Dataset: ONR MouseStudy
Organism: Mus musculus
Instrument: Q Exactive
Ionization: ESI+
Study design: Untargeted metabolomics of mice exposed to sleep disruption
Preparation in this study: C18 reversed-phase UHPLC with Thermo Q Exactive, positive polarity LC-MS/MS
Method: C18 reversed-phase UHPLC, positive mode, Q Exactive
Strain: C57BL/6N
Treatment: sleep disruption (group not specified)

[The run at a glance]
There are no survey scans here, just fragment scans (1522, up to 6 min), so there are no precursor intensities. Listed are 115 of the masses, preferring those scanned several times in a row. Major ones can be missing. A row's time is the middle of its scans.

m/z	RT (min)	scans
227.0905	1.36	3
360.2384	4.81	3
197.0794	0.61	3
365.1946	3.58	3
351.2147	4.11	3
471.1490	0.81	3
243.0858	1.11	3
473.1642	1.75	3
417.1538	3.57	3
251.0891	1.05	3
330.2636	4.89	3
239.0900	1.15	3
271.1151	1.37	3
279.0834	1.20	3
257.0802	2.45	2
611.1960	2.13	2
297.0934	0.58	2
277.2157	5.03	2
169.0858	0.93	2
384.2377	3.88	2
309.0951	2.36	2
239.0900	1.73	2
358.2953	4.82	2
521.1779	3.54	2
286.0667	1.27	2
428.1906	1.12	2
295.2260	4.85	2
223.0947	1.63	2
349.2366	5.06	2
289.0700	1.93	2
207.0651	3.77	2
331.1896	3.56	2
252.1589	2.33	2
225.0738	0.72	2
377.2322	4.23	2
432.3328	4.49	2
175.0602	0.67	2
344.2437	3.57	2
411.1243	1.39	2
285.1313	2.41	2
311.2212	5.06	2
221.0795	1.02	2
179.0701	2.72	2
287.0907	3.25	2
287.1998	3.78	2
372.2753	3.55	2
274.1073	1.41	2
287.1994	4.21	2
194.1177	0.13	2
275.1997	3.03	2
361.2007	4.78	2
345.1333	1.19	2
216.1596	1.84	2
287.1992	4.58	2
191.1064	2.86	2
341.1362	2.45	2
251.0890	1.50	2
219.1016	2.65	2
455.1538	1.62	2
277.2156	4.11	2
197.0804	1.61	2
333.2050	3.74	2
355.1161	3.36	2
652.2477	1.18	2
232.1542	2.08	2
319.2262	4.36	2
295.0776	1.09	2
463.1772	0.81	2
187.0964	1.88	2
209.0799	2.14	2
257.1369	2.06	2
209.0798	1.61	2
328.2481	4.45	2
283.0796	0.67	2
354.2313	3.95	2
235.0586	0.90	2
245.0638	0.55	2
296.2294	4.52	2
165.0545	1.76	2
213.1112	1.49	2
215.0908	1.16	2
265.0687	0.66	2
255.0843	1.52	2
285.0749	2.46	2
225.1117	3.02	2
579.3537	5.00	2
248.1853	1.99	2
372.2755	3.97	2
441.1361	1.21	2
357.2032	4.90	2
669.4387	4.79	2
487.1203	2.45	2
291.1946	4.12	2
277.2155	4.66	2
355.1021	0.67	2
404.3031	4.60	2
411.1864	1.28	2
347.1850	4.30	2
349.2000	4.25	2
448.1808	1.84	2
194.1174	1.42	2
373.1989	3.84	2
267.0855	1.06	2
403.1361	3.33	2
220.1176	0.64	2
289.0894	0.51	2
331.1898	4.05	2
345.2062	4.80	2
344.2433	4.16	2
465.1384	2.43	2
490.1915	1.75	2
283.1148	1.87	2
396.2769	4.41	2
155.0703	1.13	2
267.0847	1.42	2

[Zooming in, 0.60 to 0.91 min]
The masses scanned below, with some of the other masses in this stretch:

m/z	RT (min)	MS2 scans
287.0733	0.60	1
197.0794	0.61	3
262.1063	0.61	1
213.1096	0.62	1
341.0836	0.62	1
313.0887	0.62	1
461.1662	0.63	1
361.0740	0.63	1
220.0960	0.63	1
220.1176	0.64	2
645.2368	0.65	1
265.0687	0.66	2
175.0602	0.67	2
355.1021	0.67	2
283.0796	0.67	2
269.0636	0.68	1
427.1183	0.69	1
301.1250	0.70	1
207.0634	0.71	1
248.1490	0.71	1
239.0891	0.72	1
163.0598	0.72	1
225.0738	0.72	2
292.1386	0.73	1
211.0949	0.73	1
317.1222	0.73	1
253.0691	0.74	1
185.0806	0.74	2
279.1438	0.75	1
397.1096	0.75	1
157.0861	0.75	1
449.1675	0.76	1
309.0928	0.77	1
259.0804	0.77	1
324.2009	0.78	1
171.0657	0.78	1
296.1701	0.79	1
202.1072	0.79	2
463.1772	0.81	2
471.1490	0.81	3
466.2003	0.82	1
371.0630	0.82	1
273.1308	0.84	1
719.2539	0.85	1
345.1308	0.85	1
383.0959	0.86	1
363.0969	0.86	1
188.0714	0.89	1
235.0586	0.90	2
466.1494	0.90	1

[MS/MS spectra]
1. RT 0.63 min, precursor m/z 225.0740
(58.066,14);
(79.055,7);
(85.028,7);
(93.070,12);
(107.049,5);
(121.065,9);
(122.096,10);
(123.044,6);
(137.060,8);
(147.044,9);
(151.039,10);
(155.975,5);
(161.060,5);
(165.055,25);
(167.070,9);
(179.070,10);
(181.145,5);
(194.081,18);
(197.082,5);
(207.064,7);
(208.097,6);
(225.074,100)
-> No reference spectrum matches. No formula scored well. Neutral losses: H2O to 207.064. Fragments with one fitting formula: 93.070 C7H9+, 85.028 C4H5O2+, 79.055 C6H7+, 58.066 C3H8N+.

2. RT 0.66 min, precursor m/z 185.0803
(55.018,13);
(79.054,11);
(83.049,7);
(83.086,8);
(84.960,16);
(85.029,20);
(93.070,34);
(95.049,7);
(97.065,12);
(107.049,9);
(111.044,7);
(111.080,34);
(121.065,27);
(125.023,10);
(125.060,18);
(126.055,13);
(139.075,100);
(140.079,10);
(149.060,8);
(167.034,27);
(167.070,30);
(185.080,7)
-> Composition C9H13O4+; not identified further. (p = 1.00).
Peak formulas, by exact mass:
55.018: C3H3O+ loss of C6H10O3
79.054: C6H7+ loss of C3H6O4
83.049: C5H7O+ loss of C4H6O3
83.086: C6H11+ loss of C3H2O4
85.029: C4H5O2+ loss of C5H8O2
93.070: C7H9+ loss of C2H4O4
95.049: C6H7O+ loss of C3H6O3
97.065: C6H9O+ loss of C3H4O3
107.049: C7H7O+ loss of C2H6O3
111.044: C6H7O2+ loss of C3H6O2
111.080: C7H11O+ loss of C2H2O3
121.065: C8H9O+ loss of CH2O2 + H2O
125.023: C6H5O3+ loss of C3H8O
125.060: C7H9O2+ loss of C2H4O2
139.075: C8H11O2+ loss of CH2O2
149.060: C9H9O2+ loss of 2 H2O
167.070: C9H11O3+ loss of H2O
185.080: precursor

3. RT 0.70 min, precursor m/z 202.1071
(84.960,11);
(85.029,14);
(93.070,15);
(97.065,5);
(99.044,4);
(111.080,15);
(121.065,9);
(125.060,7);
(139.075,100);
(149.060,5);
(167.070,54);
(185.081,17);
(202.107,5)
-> Composition C9H16NO4+; not identified further. (p = 1.00).
Peak formulas, by exact mass:
85.029: C4H5O2+ loss of C5H11NO2
93.070: C7H9+ loss of C2H7NO4
97.065: C6H9O+ loss of C3H7NO3
99.044: C5H7O2+ loss of C4H9NO2
111.080: C7H11O+ loss of C2H5NO3
121.065: C8H9O+
125.060: C7H9O2+ loss of C2H7NO2
139.075: C8H11O2+ loss of CH5NO2
149.060: C9H9O2+ loss of 2 H2O + NH3
167.070: C9H11O3+ loss of H2O + NH3
185.081: C9H13O4+ loss of NH3
202.107: precursor

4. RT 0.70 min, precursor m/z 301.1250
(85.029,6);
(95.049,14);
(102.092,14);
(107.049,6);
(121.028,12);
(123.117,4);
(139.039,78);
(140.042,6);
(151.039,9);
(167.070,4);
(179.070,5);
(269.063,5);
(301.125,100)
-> C12H22NaO7+; most likely C12H22O7 as [M+Na]+. No structure assigned. This ion alone may not settle the call. (p = 0.90).
Peak formulas, by exact mass:
85.029: C4H5O2+
95.049: C6H7O+
107.049: C7H7O+
121.028: C7H5O2+
123.117: C9H15+ loss of C3H7NaO7
139.039: C7H7O3+
151.039: C8H7O3+
167.070: C9H11O3+
179.070: C10H11O3+
301.125: precursor

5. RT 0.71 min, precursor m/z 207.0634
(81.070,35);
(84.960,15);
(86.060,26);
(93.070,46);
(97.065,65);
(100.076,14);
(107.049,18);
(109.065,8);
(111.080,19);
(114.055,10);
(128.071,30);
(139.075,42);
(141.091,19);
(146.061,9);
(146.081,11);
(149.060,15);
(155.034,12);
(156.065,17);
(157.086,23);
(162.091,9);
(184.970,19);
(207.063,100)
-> C9H12NaO4+; most likely C9H12O4 as [M+Na]+. No structure assigned. This ion alone may not settle the call. (p = 0.89).
Peak formulas, by exact mass:
81.070: C6H9+ loss of C3H3NaO4
93.070: C7H9+ loss of C2H3NaO4
97.065: C6H9O+ loss of C3H3NaO3
107.049: C7H7O+ loss of C2H5NaO3
109.065: C7H9O+ loss of C2H3NaO3
111.080: C7H11O+ loss of C2HNaO3
139.075: C8H11O2+ loss of CHNaO2
149.060: C9H9O2+
155.034: C7H7O4+ loss of C2H5Na
207.063: precursor

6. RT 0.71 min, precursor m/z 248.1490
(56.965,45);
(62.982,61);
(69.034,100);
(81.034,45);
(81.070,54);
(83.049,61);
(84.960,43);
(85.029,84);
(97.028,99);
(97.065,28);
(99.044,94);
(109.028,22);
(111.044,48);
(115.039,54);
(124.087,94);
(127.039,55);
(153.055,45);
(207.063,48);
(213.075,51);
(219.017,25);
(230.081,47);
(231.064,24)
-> Tentative composition C11H22NO5+. (p = 0.64).
Peak formulas, by exact mass:
69.034: C4H5O+ loss of C7H17NO4
81.034: C5H5O+
81.070: C6H9+ loss of C5H13NO5
83.049: C5H7O+ loss of C6H15NO4
85.029: C4H5O2+ loss of C7H17NO3
97.028: C5H5O2+
97.065: C6H9O+ loss of C5H13NO4
99.044: C5H7O2+ loss of C6H15NO3
109.028: C6H5O2+
111.044: C6H7O2+
115.039: C5H7O3+ loss of C6H15NO2
127.039: C6H7O3+
153.055: C8H9O3+

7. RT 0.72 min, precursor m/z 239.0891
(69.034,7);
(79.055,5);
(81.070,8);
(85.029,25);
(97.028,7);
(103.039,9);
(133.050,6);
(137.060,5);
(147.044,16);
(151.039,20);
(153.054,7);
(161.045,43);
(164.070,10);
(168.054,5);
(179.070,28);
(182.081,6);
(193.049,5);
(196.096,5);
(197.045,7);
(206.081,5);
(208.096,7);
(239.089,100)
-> Tentative composition C10H16NaO5+. A better scan would help confirm this. (p = 0.81).
Peak formulas, by exact mass:
69.034: C4H5O+ loss of C6H11NaO4
79.055: C6H7+ loss of C4H9NaO5
81.070: C6H9+ loss of C4H7NaO5
85.029: C4H5O2+ loss of C6H11NaO3
97.028: C5H5O2+ loss of C5H11NaO3
103.039: C4H7O3+ loss of C6H9NaO2
133.050: C5H9O4+ loss of C5H7NaO
137.060: C8H9O2+
147.044: C9H7O2+
151.039: C8H7O3+
153.054: C8H9O3+
161.045: C6H9O5+ loss of C4H7Na
179.070: C10H11O3+
239.089: precursor

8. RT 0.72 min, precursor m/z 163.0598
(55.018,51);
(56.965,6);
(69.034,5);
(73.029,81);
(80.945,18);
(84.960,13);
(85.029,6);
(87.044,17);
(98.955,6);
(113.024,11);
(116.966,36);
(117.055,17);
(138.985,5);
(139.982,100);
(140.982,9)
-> Composition C6H11O5+; not identified further. (p = 0.99).
Peak formulas, by exact mass:
55.018: C3H3O+ loss of C3H8O4
69.034: C4H5O+ loss of C2H6O4
73.029: C3H5O2+ loss of C3H6O3
85.029: C4H5O2+ loss of C2H6O3
87.044: C4H7O2+ loss of C2H4O3
113.024: C5H5O3+
117.055: C5H9O3+ loss of CH2O2

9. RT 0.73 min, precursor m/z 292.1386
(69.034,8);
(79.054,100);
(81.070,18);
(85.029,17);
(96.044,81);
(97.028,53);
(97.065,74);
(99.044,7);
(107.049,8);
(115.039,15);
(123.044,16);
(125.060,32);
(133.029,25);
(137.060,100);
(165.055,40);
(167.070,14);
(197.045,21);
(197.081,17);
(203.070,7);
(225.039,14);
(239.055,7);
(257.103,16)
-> Tentative composition C12H22NO7+. (p = 0.82).
Peak formulas, by exact mass:
69.034: C4H5O+
79.054: C6H7+
81.070: C6H9+
85.029: C4H5O2+
96.044: C5H6NO+ loss of C7H16O6
97.028: C5H5O2+ loss of C7H17NO5
97.065: C6H9O+ loss of C6H13NO6
99.044: C5H7O2+ loss of C7H15NO5
107.049: C7H7O+
115.039: C5H7O3+ loss of C7H15NO4
123.044: C7H7O2+
125.060: C7H9O2+ loss of C5H13NO5
133.029: C8H5O2+
137.060: C8H9O2+
165.055: C9H9O3+
167.070: C9H11O3+
197.045: C9H9O5+
197.081: C10H13O4+
203.070: C12H11O3+
257.103: C12H17O6+ loss of H2O + NH3
Chance of each structure for C12H18O7 [M+NH4]+:
COC1CC2C(=O)OC(C(=O)O)C2C(OC)C1OC (20%)
not listed (80%)

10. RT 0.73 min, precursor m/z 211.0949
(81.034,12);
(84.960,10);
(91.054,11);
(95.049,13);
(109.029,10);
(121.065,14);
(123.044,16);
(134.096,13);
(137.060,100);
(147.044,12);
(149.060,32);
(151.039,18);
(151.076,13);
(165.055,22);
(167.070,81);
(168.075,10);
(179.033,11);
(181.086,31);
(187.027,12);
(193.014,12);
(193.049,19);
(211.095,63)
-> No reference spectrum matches. No formula scored well. Fragments with one fitting formula: 134.096 C9H12N+, 109.029 C6H5O2+, 91.054 C7H7+, 81.034 C5H5O+.

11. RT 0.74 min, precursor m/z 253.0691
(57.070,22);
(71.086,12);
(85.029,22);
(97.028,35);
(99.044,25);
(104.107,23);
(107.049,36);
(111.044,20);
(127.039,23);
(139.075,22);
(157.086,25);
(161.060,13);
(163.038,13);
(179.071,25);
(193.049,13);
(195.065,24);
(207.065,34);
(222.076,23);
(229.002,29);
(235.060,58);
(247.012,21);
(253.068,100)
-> Tentative composition C10H14NaO6+. This ion alone may not settle the call. (p = 0.89).
Peak formulas, by exact mass:
57.070: C4H9+ loss of C6H5NaO6
71.086: C5H11+ loss of C5H3NaO6
85.029: C4H5O2+ loss of C6H9NaO4
97.028: C5H5O2+ loss of C5H9NaO4
99.044: C5H7O2+ loss of C5H7NaO4
107.049: C7H7O+ loss of C3H7NaO5
111.044: C6H7O2+ loss of C4H7NaO4
127.039: C6H7O3+ loss of C4H7NaO3
139.075: C8H11O2+ loss of C2H3NaO4
157.086: C8H13O3+ loss of C2HNaO3
161.060: C10H9O2+
163.038: C9H7O3+
179.071: C10H11O3+
193.049: C10H9O4+
195.065: C10H11O4+
253.068: precursor

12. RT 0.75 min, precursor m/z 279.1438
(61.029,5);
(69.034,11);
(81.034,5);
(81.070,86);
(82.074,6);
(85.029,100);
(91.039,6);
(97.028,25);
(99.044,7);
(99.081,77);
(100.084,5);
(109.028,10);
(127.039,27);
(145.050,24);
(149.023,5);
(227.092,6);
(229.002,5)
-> Appears at about the same time as scan 4, and the two masses fit one molecule, C12H22O7, as [M+Na]+ there and [M+H]+ here. That would make the ion C12H23O7+.
Peak formulas, by exact mass:
61.029: C2H5O2+
69.034: C4H5O+
81.034: C5H5O+
81.070: C6H9+ loss of C6H14O7
85.029: C4H5O2+ loss of C8H18O5
91.039: C3H7O3+ loss of C9H16O4
97.028: C5H5O2+
99.044: C5H7O2+ loss of C7H16O5
99.081: C6H11O+ loss of C6H12O6
109.028: C6H5O2+
127.039: C6H7O3+
145.050: C6H9O4+ loss of C6H14O3
149.023: C8H5O3+
227.092: C11H15O5+
Chance of each structure for C12H22O7 [M+H]+:
OCC1OC(OC2CCC(O)CC2)C(O)C(O)C1O (14%)
OCC1OC(OC2CCCCC2O)C(O)C(O)C1O (in silico) (9%)
not listed (77%)

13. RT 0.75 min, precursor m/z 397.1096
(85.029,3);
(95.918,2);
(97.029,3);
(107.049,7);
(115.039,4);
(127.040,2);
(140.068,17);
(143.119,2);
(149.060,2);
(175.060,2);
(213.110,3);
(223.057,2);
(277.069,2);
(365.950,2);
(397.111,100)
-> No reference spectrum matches. No formula scored well. Fragments with one fitting formula: 127.040 C6H7O3+, 115.039 C5H7O3+, 107.049 C7H7O+, 85.029 C4H5O2+.

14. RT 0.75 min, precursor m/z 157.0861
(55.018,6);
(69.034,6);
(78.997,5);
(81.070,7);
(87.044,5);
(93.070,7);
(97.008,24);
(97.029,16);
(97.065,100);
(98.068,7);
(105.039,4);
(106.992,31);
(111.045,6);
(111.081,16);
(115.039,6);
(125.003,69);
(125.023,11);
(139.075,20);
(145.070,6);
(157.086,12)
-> C8H13O3+; most likely C8H12O3 as [M+H]+. No structure assigned. A better scan would help confirm this. (p = 0.81).
Peak formulas, by exact mass:
55.018: C3H3O+ loss of C5H10O2
69.034: C4H5O+ loss of C4H8O2
81.070: C6H9+ loss of C2H4O3
87.044: C4H7O2+ loss of C4H6O
93.070: C7H9+ loss of CH2O2 + H2O
97.029: C5H5O2+ loss of C3H8O
97.065: C6H9O+ loss of C2H4O2
111.045: C6H7O2+ loss of C2H6O
111.081: C7H11O+ loss of CH2O2
115.039: C5H7O3+ loss of C3H6
139.075: C8H11O2+ loss of H2O
157.086: precursor
Chance of each structure for C8H12O3 [M+H]+:
6-(2-oxopropyl)oxan-2-one, CC(=O)CC1CCCC(=O)O1 (12%)
5-butanoyloxolan-2-one, CCCC(=O)C1CCC(=O)O1 (6%)
3-(3-oxobutyl)oxolan-2-one, CC(=O)CCC1CCOC1=O (3%)
not listed (79%)

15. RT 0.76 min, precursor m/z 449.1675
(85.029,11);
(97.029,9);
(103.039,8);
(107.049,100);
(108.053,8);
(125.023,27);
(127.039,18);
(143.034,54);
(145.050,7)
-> Tentative composition C19H29O12+. This ion alone may not settle the call. (p = 0.52).
Peak formulas, by exact mass:
85.029: C4H5O2+
97.029: C5H5O2+
103.039: C4H7O3+
107.049: C7H7O+
125.023: C6H5O3+
127.039: C6H7O3+
143.034: C6H7O4+
145.050: C6H9O4+

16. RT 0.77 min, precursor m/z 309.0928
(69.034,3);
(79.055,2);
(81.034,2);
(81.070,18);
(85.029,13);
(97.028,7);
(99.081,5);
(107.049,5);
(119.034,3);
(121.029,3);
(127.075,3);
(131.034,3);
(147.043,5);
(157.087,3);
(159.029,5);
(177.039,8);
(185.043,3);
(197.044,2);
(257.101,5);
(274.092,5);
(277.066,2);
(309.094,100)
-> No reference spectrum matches. No formula scored well. Neutral losses: CH4O to 277.066. Fragments with one fitting formula: 157.087 C8H13O3+, 99.081 C6H11O+, 85.029 C4H5O2+, 81.070 C6H9+, 81.034 C5H5O+, 79.055 C6H7+, 69.034 C4H5O+.

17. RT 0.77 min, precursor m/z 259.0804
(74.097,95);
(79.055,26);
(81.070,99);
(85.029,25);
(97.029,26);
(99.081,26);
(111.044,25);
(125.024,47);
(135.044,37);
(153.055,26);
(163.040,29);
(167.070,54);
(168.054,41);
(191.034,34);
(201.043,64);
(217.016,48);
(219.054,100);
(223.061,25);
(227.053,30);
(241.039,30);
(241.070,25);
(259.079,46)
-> Tentative composition C11H15O7+. (p = 0.59).
Peak formulas, by exact mass:
79.055: C6H7+ loss of C5H8O7
81.070: C6H9+ loss of C5H6O7
85.029: C4H5O2+ loss of C7H10O5
97.029: C5H5O2+ loss of C6H10O5
99.081: C6H11O+ loss of C5H4O6
111.044: C6H7O2+ loss of C5H8O5
125.024: C6H5O3+ loss of C5H10O4
135.044: C8H7O2+ loss of C3H8O5
153.055: C8H9O3+ loss of C3H6O4
163.040: C9H7O3+
167.070: C9H11O3+ loss of C2H4O4
191.034: C10H7O4+
223.061: C11H11O5+ loss of 2 H2O
241.070: C11H13O6+ loss of H2O
259.079: precursor

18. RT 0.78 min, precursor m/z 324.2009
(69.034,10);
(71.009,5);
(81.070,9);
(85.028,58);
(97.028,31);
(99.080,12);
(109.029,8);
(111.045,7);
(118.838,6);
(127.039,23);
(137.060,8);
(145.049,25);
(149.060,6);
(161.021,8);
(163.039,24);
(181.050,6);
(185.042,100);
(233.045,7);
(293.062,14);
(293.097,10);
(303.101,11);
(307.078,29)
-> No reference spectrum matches. No formula scored well. Fragments with one fitting formula: 111.045 C6H7O2+, 109.029 C6H5O2+, 85.028 C4H5O2+, 81.070 C6H9+, 69.034 C4H5O+.

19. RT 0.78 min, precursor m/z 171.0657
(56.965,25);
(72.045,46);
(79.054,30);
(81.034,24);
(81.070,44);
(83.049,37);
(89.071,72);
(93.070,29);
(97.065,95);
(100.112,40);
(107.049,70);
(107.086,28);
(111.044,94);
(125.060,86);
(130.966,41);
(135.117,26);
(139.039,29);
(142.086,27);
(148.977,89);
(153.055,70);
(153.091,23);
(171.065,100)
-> C8H11O4+; most likely C8H10O4 as [M+H]+. No structure assigned. (p = 0.83).
Peak formulas, by exact mass:
79.054: C6H7+ loss of C2H4O4
81.034: C5H5O+ loss of C3H6O3
81.070: C6H9+ loss of C2H2O4
83.049: C5H7O+ loss of C3H4O3
93.070: C7H9+ loss of CH2O4
97.065: C6H9O+ loss of C2H2O3
107.049: C7H7O+ loss of CH2O2 + H2O
111.044: C6H7O2+ loss of C2H4O2
125.060: C7H9O2+ loss of CH2O2
139.039: C7H7O3+ loss of CH4O
153.055: C8H9O3+ loss of H2O
171.065: precursor

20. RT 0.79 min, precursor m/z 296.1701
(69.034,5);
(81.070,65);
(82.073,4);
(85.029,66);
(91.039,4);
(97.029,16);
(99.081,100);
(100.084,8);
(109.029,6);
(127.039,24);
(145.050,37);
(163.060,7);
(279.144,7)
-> C12H26NO7+; most likely C12H22O7 as [M+NH4]+. No structure assigned. (p = 0.99). Class: Organooxygen compounds.
Peak formulas, by exact mass:
69.034: C4H5O+
81.070: C6H9+
85.029: C4H5O2+
91.039: C3H7O3+
97.029: C5H5O2+
99.081: C6H11O+ loss of C6H15NO6
109.029: C6H5O2+
127.039: C6H7O3+
145.050: C6H9O4+
163.060: C6H11O5+ loss of C6H15NO2
279.144: C12H23O7+ loss of NH3
Chance of each structure for C12H22O7 [M+NH4]+:
OCC1OC(OC2CCC(O)CC2)C(O)C(O)C1O (6%)
OCC1OC(OC2CCCCC2O)C(O)C(O)C1O (in silico) (4%)
not listed (90%)

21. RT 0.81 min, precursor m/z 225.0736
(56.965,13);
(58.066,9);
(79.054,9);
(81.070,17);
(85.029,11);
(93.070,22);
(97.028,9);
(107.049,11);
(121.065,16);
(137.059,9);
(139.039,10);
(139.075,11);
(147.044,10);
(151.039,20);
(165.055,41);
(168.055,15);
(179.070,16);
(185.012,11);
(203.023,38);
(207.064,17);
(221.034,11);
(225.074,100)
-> Composition C9H14NaO5+; not identified further. This ion alone may not settle the call. (p = 0.95).
Peak formulas, by exact mass:
79.054: C6H7+ loss of C3H7NaO5
81.070: C6H9+ loss of C3H5NaO5
85.029: C4H5O2+ loss of C5H9NaO3
93.070: C7H9+ loss of C2H5NaO5
97.028: C5H5O2+ loss of C4H9NaO3
107.049: C7H7O+
121.065: C8H9O+
137.059: C8H9O2+
139.039: C7H7O3+
139.075: C8H11O2+ loss of CH3NaO3
147.044: C9H7O2+
151.039: C8H7O3+
165.055: C9H9O3+
207.064: C9H12NaO4+ loss of H2O
225.074: precursor

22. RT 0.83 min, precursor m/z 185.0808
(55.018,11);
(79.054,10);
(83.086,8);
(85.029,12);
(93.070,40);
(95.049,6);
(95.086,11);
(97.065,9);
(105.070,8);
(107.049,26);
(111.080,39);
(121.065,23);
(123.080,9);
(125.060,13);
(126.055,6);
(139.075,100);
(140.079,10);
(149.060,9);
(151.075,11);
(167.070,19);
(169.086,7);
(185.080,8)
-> Elutes with scan 5, and together they fit one molecule, C9H12O4, as [M+Na]+ there and [M+H]+ here. So this ion is probably C9H13O4+.
Peak formulas, by exact mass:
79.054: C6H7+ loss of C3H6O4
83.086: C6H11+ loss of C3H2O4
93.070: C7H9+ loss of C2H4O4
95.049: C6H7O+ loss of C3H6O3
97.065: C6H9O+ loss of C3H4O3
105.070: C8H9+ loss of CH4O4
107.049: C7H7O+ loss of C2H6O3
111.080: C7H11O+ loss of C2H2O3
121.065: C8H9O+ loss of CH2O2 + H2O
125.060: C7H9O2+ loss of C2H4O2
139.075: C8H11O2+ loss of CH2O2
149.060: C9H9O2+ loss of 2 H2O
167.070: C9H11O3+ loss of H2O
185.080: precursor

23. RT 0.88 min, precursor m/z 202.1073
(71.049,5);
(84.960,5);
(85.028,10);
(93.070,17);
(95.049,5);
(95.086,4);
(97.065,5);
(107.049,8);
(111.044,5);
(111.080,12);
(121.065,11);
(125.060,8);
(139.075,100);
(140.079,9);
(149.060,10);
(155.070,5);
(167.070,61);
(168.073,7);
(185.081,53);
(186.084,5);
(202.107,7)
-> C9H16NO4+; most likely C9H12O4 as [M+NH4]+. No structure assigned. (p = 0.98).
Peak formulas, by exact mass:
71.049: C4H7O+ loss of C5H9NO3
85.028: C4H5O2+ loss of C5H11NO2
93.070: C7H9+ loss of C2H7NO4
95.049: C6H7O+ loss of C3H9NO3
95.086: C7H11+ loss of C2H5NO4
97.065: C6H9O+ loss of C3H7NO3
107.049: C7H7O+
111.044: C6H7O2+ loss of C3H9NO2
111.080: C7H11O+ loss of C2H5NO3
121.065: C8H9O+
125.060: C7H9O2+ loss of C2H7NO2
139.075: C8H11O2+ loss of CH5NO2
149.060: C9H9O2+ loss of 2 H2O + NH3
155.070: C8H11O3+ loss of CH5NO
167.070: C9H11O3+ loss of H2O + NH3
185.081: C9H13O4+ loss of NH3
202.107: precursor
Chance of each structure for C9H12O4 [M+NH4]+:
6-(5-oxooxolan-2-yl)oxan-2-one, O=C1CCCC(C2CCC(=O)O2)O1 (7%)
CC1(C2CCC(=O)O2)CCC(=O)O1 (in silico) (3%)
not listed (90%)

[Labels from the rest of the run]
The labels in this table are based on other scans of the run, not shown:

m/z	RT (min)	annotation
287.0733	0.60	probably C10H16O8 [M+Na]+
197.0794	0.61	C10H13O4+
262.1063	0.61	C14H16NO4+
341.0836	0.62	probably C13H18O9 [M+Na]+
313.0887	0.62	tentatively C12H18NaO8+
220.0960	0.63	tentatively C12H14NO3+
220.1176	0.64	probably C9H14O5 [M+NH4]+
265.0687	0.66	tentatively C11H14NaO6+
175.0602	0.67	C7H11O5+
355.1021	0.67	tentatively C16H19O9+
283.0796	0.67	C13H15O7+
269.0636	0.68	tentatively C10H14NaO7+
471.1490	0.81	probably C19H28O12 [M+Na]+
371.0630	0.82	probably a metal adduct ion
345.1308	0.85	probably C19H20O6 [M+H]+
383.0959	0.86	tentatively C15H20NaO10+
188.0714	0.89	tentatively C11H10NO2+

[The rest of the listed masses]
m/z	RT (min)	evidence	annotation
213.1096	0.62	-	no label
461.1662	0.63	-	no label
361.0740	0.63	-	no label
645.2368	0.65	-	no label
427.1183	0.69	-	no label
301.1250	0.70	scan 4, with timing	probably [M+Na]+ of the molecule that gives 279.1438 (C12H22O7)
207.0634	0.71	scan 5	probably C9H12O4 [M+Na]+
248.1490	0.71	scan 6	tentatively C11H22NO5+
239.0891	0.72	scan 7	tentatively C10H16NaO5+
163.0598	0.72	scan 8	C6H11O5+
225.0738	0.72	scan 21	probably C9H14NaO5+
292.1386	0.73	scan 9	tentatively C12H22NO7+
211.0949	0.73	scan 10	no label
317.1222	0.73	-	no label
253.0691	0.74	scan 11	tentatively C10H14NaO6+
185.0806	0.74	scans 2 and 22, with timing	probably [M+H]+ of the molecule that gives 202.1072 (C9H12O4)
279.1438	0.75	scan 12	probably C12H22O7 [M+H]+
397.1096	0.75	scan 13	no label
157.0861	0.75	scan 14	probably C8H12O3 [M+H]+
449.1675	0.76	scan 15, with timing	probably [M+H]+ of the molecule that gives 471.1490 (C19H28O12)
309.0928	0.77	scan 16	no label
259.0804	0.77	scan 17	tentatively C11H15O7+
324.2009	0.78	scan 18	no label
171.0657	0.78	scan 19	probably C8H10O4 [M+H]+
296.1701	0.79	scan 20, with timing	probably [M+NH4]+ of the molecule that gives 279.1438 (C12H22O7)
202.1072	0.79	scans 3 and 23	probably C9H12O4 [M+NH4]+
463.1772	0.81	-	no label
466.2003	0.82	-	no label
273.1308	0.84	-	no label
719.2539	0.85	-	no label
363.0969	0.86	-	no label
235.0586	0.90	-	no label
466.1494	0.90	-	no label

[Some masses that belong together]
- At 0.75 min, 3 masses probably come from one molecule, C12H22O7: 279.1438 [M+H]+, 301.1250 [M+Na]+ and 296.1701 [M+NH4]+.
- At 0.79 min, 2 masses probably come from one molecule, C9H12O4: 202.1072 [M+NH4]+ and 185.0806 [M+H]+.
- At 0.81 min, 2 masses probably come from one molecule, C19H28O12: 471.1490 [M+Na]+ and 449.1675 [M+H]+.